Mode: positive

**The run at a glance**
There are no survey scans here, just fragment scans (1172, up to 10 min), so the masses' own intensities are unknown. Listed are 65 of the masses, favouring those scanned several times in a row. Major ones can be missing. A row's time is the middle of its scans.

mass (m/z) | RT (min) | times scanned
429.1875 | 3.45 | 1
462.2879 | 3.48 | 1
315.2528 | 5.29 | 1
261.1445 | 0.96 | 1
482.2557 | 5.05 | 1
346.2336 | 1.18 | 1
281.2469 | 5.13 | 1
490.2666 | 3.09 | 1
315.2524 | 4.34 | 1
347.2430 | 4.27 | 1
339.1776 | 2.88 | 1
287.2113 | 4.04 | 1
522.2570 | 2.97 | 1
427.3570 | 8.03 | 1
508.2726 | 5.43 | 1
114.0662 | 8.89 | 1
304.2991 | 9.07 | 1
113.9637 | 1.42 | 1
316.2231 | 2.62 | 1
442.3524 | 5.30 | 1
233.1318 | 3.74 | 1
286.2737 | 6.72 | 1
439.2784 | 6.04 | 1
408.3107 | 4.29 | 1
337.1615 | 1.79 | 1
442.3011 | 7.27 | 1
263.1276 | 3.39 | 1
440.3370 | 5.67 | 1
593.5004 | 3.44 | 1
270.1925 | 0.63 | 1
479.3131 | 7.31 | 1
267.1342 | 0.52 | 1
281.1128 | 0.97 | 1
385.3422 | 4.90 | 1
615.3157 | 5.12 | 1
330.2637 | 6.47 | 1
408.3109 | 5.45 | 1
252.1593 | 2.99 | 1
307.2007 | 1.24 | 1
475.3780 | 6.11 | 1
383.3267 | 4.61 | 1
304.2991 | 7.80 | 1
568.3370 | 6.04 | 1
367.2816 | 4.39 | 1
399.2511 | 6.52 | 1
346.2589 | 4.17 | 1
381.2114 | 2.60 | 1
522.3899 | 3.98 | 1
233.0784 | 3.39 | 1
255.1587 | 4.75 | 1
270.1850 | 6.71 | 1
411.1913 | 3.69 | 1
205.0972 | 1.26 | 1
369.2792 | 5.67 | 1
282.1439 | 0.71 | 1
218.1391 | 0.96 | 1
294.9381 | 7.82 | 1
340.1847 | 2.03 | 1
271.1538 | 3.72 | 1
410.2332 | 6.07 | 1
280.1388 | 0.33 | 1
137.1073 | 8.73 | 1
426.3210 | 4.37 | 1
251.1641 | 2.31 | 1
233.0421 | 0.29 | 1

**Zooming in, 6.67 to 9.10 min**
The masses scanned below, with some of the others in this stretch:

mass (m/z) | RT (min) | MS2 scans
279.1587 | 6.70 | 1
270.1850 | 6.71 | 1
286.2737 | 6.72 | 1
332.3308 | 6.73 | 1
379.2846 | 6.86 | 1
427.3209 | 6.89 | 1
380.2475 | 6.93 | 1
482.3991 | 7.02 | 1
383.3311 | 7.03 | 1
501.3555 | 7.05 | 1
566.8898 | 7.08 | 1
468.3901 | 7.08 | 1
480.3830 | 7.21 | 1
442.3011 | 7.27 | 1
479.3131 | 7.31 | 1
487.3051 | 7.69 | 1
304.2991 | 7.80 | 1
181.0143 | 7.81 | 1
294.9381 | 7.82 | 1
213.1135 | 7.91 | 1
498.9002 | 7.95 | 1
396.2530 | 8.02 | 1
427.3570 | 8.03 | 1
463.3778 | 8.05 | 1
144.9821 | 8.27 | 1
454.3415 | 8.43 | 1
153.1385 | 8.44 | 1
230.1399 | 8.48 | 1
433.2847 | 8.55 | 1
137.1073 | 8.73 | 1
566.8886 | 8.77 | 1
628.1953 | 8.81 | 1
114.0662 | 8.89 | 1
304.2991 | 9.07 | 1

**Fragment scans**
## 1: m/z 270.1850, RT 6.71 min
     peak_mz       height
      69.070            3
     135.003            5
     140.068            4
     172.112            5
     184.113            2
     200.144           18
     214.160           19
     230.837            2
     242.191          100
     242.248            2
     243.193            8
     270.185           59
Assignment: C18H24NO+; most likely C18H23NO as [M+H]+. No structure assigned. Estimated probability 0.81.
Fragment ions: 172.112: C12H14N+ (C6H10O lost) | 200.144: C14H18N+ (C4H6O lost) | 214.160: C15H20N+ (C3H4O lost) | 242.191: C17H24N+ (CO lost) | 270.185: precursor

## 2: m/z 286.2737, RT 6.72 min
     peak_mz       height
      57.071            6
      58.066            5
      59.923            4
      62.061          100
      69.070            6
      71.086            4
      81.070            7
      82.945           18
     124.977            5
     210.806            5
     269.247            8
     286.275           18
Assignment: Fragments are those of a N-acylethanolamine. Mass fits NAE 15:0, C17H35NO2, as [M+H]+.
Fragment ions: 57.071: C4H9+ | 58.066: C3H8N+ | 62.061: C2H8NO+ | 69.070: C5H9+ | 71.086: C5H11+ | 81.070: C6H9+ | 269.247: C17H33O2+ (NH3 lost) | 286.275: precursor

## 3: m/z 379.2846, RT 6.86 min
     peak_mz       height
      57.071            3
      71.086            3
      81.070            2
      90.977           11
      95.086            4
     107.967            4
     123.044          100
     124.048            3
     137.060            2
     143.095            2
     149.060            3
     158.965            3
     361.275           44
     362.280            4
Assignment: C23H39O4+; most likely C23H38O4 as [M+H]+. No structure assigned. Estimated probability 0.95.
Fragment ions: 123.044: C7H7O2+ | 361.275: C23H37O3+ (H2O lost)

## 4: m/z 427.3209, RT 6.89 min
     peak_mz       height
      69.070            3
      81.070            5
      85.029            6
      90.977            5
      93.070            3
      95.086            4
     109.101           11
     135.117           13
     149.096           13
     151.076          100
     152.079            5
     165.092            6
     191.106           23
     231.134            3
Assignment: The ion is C28H43O3+. Estimated probability 1.00. Class: Prenol lipids.
Chance of each structure for C28H42O3 [M+H]+: 13'-Hydroxy-gamma-tocotrienol, CC(=CCCC(C)=CCCC(C)=CCCC1(C)CCc2cc(O)c(C)c(C)c2O1)CO 0.13 | CC(=CCCC1(C)CCc2cc(O)c(C)c(C)c2O1)CCC=C(C)CCC(=O)C(C)C (in silico) 0.03 | something else 0.84
Fragment ions: 81.070: C6H9+ | 85.029: C4H5O2+ | 95.086: C7H11+ | 109.101: C8H13+ | 135.117: C10H15+ | 149.096: C10H13O+ | 151.076: C9H11O2+ | 165.092: C10H13O2+ | 191.106: C12H15O2+

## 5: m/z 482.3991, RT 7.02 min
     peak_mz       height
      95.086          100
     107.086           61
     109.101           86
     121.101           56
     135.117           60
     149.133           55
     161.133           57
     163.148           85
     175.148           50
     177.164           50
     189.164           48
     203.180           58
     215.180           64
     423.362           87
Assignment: The ion is C32H52NO2+. Another ion of the same compound would help confirm this. Estimated probability 0.95.
Fragment ions: 95.086: C7H11+ | 107.086: C8H11+ | 109.101: C8H13+ | 121.101: C9H13+ | 135.117: C10H15+ | 149.133: C11H17+ | 161.133: C12H17+ | 163.148: C12H19+ | 175.148: C13H19+ | 177.164: C13H21+ | 189.164: C14H21+ | 203.180: C15H23+ | 215.180: C16H23+ | 423.362: C30H47O+ (C2H5NO lost)

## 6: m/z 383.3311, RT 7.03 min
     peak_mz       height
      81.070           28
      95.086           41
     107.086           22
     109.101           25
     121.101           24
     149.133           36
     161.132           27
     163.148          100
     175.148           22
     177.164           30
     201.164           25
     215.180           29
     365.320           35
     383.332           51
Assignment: The ion is C27H43O+. Estimated probability 1.00.
Fragment ions: 81.070: C6H9+ | 95.086: C7H11+ | 107.086: C8H11+ | 109.101: C8H13+ | 121.101: C9H13+ | 149.133: C11H17+ | 161.132: C12H17+ | 163.148: C12H19+ | 175.148: C13H19+ | 177.164: C13H21+ | 201.164: C15H21+ | 215.180: C16H23+ | 365.320: C27H41+ (H2O lost) | 383.332: precursor

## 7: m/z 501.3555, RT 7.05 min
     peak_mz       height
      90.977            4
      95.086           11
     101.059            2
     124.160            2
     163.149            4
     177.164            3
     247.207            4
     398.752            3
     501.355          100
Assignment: C29H50NaO5+; most likely C29H50O5 as [M+Na]+. No structure assigned. Estimated probability 0.91. Class: Prenol lipids. Another ion of the same compound would help confirm this.
Fragment ions: 95.086: C7H11+ | 101.059: C5H9O2+ | 163.149: C12H19+ | 177.164: C13H21+ | 247.207: C17H27O+ | 501.355: precursor

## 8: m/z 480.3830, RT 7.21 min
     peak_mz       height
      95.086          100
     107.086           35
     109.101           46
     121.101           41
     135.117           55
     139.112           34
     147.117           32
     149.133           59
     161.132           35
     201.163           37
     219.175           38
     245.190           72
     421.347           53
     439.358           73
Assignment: Ion formula probably C32H50NO2+. Estimated probability 0.50.
Fragment ions: 95.086: C7H11+ | 107.086: C8H11+ | 109.101: C8H13+ | 121.101: C9H13+ | 135.117: C10H15+ | 139.112: C9H15O+ | 147.117: C11H15+ | 149.133: C11H17+ | 161.132: C12H17+ | 201.163: C15H21+ | 219.175: C15H23O+ | 245.190: C17H25O+ | 421.347: C30H45O+ (C2H5NO lost) | 439.358: C30H47O2+ (C2H3N lost)

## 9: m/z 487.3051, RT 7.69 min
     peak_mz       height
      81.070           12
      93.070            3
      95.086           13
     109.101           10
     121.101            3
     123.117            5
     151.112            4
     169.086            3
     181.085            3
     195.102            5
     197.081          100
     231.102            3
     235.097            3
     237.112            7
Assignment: The ion is C29H43O6+. Estimated probability 1.00. Class: Prenol lipids.
Fragment ions: 81.070: C6H9+ | 95.086: C7H11+ | 109.101: C8H13+ | 123.117: C9H15+ | 195.102: C11H15O3+ | 197.081: C10H13O4+ | 237.112: C13H17O4+

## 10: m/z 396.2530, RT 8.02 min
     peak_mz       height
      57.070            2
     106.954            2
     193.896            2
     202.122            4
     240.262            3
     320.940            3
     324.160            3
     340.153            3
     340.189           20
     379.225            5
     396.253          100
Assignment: C25H34NO3+; most likely C25H33NO3 as [M+H]+. No structure assigned. Estimated probability 0.83.
Fragment ions: 57.070: C4H9+ | 202.122: C13H16NO+ | 324.160: C20H22NO3+ (C5H12 lost) | 340.189: C21H26NO3+ (C4H8 lost) | 379.225: C25H31O3+ (NH3 lost) | 396.253: precursor

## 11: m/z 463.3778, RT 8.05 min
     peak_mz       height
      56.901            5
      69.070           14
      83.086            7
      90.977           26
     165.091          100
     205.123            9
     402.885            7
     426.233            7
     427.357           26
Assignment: C29H51O4+; most likely C29H50O4 as [M+H]+. No structure assigned. Estimated probability 0.96. Class: Prenol lipids.
Chance of each structure for C29H50O4 [M+H]+: Cc1c(C)c2c(c(C)c1O)CCC(C)(CCCC(C)CCCC(C)(O)CCCC(C)(C)O)O2 0.45 | Cc1c(C)c2c(c(C)c1O)CCC(C)(CCCC(C)CC(O)CC(C)CCCC(C)(C)O)O2 0.07 | CC1=C(C)C(=O)C(CCC(C)(O)CCCC(C)CCCC(C)CCCC(C)CO)=C(C)C1=O 0.04 | something else 0.44
Fragment ions: 69.070: C5H9+ | 83.086: C6H11+ | 165.091: C10H13O2+ | 205.123: C13H17O2+ | 427.357: C29H47O2+ (2 H2O lost)

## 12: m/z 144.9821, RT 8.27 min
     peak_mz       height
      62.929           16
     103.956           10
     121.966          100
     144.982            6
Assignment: Reads as inorganic or metal-containing ion. Estimated probability 0.80.

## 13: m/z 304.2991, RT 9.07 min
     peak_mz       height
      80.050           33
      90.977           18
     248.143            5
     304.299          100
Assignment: The ion is C21H38N+. Estimated probability 1.00. Class: Pyridines and derivatives.
Fragment ions: 80.050: C5H6N+ | 304.299: precursor

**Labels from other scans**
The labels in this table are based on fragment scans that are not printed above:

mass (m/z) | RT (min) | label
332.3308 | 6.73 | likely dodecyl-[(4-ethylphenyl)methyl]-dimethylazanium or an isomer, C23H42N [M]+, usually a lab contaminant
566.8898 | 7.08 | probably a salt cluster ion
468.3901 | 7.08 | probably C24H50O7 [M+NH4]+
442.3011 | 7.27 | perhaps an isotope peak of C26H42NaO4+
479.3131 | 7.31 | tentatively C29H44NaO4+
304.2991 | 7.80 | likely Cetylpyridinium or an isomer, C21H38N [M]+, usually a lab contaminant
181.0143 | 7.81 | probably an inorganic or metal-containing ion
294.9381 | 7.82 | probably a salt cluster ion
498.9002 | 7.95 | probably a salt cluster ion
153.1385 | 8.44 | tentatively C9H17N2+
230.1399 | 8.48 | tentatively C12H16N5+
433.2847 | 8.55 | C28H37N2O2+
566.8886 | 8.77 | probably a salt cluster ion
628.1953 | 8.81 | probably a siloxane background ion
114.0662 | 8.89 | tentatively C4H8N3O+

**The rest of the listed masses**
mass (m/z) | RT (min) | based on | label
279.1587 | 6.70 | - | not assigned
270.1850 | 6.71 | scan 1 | probably C18H23NO [M+H]+
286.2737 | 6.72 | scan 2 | NAE 15:0, C17H35NO2 [M+H]+
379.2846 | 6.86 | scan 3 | probably C23H38O4 [M+H]+
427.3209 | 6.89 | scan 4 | C28H43O3+
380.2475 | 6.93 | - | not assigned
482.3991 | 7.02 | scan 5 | probably C32H52NO2+
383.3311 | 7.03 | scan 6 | C27H43O+
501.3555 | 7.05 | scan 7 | probably C29H50O5 [M+Na]+
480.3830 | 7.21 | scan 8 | tentatively C32H50NO2+
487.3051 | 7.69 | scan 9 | C29H43O6+
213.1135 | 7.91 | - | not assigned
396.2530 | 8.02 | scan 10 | probably C25H33NO3 [M+H]+
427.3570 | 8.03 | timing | probably [M+H-2H2O]+ of the molecule that gives 463.3778 (C29H50O4)
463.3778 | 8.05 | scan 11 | probably C29H50O4 [M+H]+
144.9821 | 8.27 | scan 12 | probably an inorganic or metal-containing ion
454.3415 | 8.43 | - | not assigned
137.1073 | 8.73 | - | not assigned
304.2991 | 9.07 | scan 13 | C21H38N+

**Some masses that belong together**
- At 8.05 min, 2 masses probably come from one molecule, C29H50O4: 463.3778 [M+H]+ and 427.3570 [M+H-2H2O]+.